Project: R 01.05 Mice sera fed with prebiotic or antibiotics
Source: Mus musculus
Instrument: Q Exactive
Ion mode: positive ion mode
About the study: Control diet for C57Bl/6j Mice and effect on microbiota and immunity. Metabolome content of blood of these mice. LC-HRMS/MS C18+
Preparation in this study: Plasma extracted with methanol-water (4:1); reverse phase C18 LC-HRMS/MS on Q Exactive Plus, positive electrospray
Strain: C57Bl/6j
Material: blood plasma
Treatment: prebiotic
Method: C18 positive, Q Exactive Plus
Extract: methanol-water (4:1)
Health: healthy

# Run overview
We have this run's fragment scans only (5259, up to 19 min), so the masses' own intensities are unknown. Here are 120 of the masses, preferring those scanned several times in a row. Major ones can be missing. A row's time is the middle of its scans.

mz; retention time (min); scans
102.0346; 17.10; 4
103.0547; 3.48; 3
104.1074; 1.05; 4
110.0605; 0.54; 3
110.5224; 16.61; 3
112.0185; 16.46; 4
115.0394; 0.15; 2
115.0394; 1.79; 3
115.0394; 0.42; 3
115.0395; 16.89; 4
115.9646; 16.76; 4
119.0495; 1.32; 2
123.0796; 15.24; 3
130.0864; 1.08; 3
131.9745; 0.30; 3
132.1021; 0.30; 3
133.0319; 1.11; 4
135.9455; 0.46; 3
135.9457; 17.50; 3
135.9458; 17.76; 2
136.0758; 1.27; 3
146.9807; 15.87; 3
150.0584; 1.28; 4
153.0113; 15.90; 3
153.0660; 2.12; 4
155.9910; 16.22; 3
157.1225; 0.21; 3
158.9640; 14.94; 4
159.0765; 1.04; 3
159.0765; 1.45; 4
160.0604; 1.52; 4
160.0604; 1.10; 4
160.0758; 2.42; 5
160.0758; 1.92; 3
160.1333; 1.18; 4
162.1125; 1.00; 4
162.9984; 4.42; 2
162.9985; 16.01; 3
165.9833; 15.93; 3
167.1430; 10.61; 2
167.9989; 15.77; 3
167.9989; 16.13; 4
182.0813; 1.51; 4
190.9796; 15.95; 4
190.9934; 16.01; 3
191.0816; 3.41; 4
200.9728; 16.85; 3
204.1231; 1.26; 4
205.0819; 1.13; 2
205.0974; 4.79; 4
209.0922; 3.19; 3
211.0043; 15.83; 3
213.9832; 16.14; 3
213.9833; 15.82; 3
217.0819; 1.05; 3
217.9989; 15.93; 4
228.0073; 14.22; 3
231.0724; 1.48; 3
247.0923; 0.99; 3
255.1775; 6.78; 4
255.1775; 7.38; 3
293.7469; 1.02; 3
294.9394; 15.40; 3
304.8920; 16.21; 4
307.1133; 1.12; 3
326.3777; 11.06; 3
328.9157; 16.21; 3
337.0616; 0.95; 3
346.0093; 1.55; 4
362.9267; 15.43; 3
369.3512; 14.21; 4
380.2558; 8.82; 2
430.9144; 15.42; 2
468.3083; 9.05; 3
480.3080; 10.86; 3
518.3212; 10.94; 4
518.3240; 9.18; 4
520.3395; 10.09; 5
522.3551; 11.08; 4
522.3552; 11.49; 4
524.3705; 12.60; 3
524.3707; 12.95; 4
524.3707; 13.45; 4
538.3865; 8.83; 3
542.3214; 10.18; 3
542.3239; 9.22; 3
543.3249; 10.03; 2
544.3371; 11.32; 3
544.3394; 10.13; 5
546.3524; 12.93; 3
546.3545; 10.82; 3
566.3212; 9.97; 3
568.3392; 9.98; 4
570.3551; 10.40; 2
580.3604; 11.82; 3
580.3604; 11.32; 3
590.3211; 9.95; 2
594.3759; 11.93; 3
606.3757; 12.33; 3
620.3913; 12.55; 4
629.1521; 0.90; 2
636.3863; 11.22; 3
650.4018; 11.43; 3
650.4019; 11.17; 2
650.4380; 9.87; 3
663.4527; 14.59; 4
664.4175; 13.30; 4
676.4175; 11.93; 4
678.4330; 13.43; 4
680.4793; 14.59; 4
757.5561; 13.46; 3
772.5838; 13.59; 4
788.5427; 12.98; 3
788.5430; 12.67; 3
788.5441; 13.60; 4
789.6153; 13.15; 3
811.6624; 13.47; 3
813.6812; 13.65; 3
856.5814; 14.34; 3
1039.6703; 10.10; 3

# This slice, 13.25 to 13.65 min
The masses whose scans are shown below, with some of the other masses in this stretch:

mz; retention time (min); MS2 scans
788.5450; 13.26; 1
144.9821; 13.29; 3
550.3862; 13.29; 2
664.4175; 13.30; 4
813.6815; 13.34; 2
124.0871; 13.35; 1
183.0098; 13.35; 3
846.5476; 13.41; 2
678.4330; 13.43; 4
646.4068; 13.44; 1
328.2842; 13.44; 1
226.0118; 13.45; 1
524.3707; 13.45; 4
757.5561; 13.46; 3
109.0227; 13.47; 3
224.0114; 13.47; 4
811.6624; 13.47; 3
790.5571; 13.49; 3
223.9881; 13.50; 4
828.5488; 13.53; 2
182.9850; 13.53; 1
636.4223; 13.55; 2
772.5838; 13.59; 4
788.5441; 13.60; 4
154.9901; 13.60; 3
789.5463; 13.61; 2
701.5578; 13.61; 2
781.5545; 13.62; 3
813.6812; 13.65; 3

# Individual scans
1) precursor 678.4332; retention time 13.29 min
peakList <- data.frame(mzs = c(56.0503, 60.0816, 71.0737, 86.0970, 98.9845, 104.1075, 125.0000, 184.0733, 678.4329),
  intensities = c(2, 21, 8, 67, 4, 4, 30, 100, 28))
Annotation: Formula candidates: C34H65NO10P+ 0.79. If right, neutral C34H64NO10P, [M+H]+. Under C34H65NO10P+: fragment formulas: 184.0733 C5H15NO4P+, 125.0000 C2H6O4P+, 104.1075 C5H14NO+, 86.0970 C5H12N+, 60.0816 C3H10N+. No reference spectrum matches.

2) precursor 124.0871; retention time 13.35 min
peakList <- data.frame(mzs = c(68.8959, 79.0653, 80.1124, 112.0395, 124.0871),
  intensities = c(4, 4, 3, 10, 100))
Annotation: Best ion formula, uncertain: C6H10N3+.

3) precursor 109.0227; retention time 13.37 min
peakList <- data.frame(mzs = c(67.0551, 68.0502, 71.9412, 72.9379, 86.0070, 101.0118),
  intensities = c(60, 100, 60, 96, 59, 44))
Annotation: Likely inorganic or metal-containing ion. This scan alone may not settle the call. Confidence 0.78.

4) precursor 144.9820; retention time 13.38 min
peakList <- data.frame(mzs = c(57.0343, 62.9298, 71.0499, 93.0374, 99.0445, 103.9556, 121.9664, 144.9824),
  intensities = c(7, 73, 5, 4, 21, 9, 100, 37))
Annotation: Likely inorganic or metal-containing ion. Confidence 0.80.

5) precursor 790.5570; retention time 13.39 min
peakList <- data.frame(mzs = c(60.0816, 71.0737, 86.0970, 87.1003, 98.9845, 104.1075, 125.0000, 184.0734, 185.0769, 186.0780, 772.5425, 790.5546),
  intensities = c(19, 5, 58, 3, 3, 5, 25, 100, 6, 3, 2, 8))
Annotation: A weak lead: PC 34:2;O2, C42H80NO10P, [M+H]+. Confidence 0.64.
Peak formulas, by exact mass:
  790.5546: C42H81NO10P+ (precursor)
  184.0734: C5H15NO4P+
  125.0000: C2H6O4P+
  104.1075: C5H14NO+
  86.0970: C5H12N+
  60.0816: C3H10N+

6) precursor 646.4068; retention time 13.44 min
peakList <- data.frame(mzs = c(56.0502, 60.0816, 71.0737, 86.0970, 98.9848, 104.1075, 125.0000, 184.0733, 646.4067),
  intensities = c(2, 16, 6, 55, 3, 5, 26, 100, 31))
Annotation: Best ion formula, uncertain: C33H61NO9P+.
Peak formulas, by exact mass:
  646.4067: C33H61NO9P+ (precursor)
  184.0733: C5H15NO4P+
  125.0000: C2H6O4P+
  104.1075: C5H14NO+
  86.0970: C5H12N+
  60.0816: C3H10N+

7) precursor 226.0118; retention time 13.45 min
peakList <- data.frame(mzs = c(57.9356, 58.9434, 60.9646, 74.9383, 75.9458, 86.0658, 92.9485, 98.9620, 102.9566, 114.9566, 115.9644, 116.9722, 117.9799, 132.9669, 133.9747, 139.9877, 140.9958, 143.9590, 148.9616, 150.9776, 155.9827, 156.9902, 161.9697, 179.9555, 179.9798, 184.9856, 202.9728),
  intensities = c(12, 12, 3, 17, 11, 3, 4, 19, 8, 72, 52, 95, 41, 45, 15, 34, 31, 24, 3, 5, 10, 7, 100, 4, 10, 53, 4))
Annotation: Likely inorganic or metal-containing ion. Confidence 0.80.

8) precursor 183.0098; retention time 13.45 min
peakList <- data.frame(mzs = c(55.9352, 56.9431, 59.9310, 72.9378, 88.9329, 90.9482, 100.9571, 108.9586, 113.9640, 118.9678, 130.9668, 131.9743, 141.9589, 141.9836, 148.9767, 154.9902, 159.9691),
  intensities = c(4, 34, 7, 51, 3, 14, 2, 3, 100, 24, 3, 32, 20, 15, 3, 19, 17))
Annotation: Likely inorganic or metal-containing ion. Confidence 0.80.

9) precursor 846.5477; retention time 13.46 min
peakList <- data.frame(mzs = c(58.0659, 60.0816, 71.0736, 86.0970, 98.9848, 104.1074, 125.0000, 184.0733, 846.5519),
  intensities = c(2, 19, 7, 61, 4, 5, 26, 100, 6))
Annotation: A weak lead: PC 36:4;O4, C44H80NO12P, [M+H]+. Confidence 0.51.
Peak formulas, by exact mass:
  846.5519: C44H81NO12P+ (precursor)
  184.0733: C5H15NO4P+
  125.0000: C2H6O4P+
  104.1074: C5H14NO+
  86.0970: C5H12N+
  60.0816: C3H10N+

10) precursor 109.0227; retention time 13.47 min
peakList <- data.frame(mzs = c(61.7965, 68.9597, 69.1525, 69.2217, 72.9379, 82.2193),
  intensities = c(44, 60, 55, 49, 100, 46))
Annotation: Likely inorganic or metal-containing ion. This scan alone may not settle the call. Confidence 0.78.

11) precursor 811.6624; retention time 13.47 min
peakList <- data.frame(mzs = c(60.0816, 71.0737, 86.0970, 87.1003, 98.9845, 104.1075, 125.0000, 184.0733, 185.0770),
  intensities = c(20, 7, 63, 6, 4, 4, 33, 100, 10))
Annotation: Likely the lipid SM 42:3;O2 (C47H91N2O6P, [M+H]+). Confidence 0.78.
Peak formulas, by exact mass:
  184.0733: C5H15NO4P+
  125.0000: C2H6O4P+
  98.9845: H4O4P+
  86.0970: C5H12N+
  60.0816: C3H10N+

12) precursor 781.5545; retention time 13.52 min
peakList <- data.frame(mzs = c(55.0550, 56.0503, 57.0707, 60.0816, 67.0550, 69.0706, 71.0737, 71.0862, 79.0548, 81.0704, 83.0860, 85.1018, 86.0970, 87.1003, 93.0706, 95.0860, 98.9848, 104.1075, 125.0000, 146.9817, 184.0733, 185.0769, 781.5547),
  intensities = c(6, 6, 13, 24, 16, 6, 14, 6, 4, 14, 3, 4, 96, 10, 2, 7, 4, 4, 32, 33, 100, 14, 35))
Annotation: Best ion formula, uncertain: C42H80NNaO8P+. What was isolated is the M+1 isotope of that ion. Confidence 0.84.

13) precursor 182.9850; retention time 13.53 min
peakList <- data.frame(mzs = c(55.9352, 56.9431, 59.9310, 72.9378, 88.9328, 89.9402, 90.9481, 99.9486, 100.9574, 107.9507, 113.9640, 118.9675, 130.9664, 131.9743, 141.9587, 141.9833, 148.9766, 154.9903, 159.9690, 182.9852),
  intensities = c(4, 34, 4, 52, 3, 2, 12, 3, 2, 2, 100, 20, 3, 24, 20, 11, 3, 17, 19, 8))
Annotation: Likely inorganic or metal-containing ion. Confidence 0.80.

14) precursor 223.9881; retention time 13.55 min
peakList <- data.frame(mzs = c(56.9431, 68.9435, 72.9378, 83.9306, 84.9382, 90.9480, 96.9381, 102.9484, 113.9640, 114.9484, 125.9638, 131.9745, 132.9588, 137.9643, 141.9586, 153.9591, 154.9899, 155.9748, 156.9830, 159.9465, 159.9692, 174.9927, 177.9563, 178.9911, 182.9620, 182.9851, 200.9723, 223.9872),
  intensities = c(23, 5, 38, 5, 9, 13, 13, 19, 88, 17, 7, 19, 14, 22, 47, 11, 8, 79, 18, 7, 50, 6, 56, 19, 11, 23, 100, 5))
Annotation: Likely inorganic or metal-containing ion. Confidence 0.80.

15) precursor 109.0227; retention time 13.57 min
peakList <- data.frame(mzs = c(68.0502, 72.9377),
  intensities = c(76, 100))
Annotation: Likely inorganic or metal-containing ion. This scan alone may not settle the call. Confidence 0.78.

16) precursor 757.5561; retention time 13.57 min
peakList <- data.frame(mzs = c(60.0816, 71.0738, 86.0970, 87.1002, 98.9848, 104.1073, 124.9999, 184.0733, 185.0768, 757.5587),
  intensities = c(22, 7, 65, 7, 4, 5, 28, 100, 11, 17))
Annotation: Lipid PC 34:3 (C42H78NO8P, [M+H]+); chains and positions are not fixed. What was isolated is the M+1 isotope of that ion. Confidence 0.92.

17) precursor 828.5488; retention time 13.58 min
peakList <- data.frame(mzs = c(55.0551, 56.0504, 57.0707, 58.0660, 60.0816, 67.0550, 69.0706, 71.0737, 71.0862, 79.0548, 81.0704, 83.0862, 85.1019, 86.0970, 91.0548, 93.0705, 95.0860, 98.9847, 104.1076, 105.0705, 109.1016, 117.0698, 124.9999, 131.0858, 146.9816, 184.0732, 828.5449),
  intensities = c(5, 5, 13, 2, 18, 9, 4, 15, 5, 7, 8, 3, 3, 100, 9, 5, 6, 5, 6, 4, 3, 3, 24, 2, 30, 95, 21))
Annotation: Best ion formula, uncertain: C46H80NNaO8P+. Confidence 0.85. Class: Glycerophospholipids.
Peak formulas, by exact mass:
  828.5449: C46H80NNaO8P+ (precursor)
  146.9816: C2H5NaO4P+
  104.1076: C5H14NO+
  95.0860: C7H11+
  93.0705: C7H9+
  91.0548: C7H7+
  86.0970: C5H12N+
  81.0704: C6H9+
  79.0548: C6H7+
  71.0862: C5H11+
  67.0550: C5H7+
  60.0816: C3H10N+
  57.0707: C4H9+
  56.0504: C3H6N+
  55.0551: C4H7+

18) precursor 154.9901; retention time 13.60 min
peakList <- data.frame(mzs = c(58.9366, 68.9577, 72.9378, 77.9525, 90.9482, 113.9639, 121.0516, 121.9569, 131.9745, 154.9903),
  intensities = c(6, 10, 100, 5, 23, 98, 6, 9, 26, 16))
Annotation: Likely inorganic or metal-containing ion. Confidence 0.80.

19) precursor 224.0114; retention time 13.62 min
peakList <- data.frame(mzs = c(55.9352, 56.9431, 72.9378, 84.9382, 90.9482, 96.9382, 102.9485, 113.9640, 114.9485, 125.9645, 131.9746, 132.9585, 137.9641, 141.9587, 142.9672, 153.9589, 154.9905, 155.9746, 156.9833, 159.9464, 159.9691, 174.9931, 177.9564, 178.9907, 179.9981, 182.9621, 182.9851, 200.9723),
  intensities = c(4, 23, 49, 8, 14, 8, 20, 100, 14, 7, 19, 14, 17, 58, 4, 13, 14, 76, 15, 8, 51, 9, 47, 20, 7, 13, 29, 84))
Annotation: Likely inorganic or metal-containing ion. Confidence 0.80.

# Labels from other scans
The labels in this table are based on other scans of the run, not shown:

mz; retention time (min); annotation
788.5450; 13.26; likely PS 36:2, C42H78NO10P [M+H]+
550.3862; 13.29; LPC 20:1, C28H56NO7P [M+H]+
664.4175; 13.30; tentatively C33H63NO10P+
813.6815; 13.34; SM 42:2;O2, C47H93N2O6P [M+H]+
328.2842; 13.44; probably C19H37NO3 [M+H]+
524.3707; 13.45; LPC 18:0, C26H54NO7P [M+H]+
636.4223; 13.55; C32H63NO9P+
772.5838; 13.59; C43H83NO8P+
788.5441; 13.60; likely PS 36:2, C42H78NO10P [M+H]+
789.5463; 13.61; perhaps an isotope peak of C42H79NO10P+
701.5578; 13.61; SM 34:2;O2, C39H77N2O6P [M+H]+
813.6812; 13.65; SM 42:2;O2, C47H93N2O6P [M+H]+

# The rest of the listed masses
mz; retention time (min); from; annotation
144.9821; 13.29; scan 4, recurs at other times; probably an inorganic or metal-containing ion (perhaps background, or a peak's tail)
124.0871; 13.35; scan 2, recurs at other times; tentatively C6H10N3+ (perhaps background, or a peak's tail)
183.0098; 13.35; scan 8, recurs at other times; probably an inorganic or metal-containing ion (perhaps background, or a peak's tail)
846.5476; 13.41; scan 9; tentatively PC 36:4;O4, C44H80NO12P [M+H]+
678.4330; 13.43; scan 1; not assigned
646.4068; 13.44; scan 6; tentatively C33H61NO9P+
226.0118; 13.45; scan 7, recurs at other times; probably an inorganic or metal-containing ion (perhaps background, or a peak's tail)
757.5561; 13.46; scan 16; perhaps an isotope peak of C42H79NO8P+
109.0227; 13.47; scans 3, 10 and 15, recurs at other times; probably an inorganic or metal-containing ion (perhaps background, or a peak's tail)
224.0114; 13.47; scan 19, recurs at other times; probably an inorganic or metal-containing ion (perhaps background, or a peak's tail)
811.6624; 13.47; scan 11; likely SM 42:3;O2, C47H91N2O6P [M+H]+
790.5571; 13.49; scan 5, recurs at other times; tentatively PC 34:2;O2, C42H80NO10P [M+H]+ (perhaps background, or a peak's tail)
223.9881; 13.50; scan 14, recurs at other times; probably an inorganic or metal-containing ion (perhaps background, or a peak's tail)
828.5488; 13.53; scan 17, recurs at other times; tentatively C46H80NNaO8P+ (perhaps background, or a peak's tail)
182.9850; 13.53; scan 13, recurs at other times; probably an inorganic or metal-containing ion (perhaps background, or a peak's tail)
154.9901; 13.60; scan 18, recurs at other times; probably an inorganic or metal-containing ion (perhaps background, or a peak's tail)
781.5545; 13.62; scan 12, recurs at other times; perhaps an isotope peak of C42H80NNaO8P+ (perhaps background, or a peak's tail)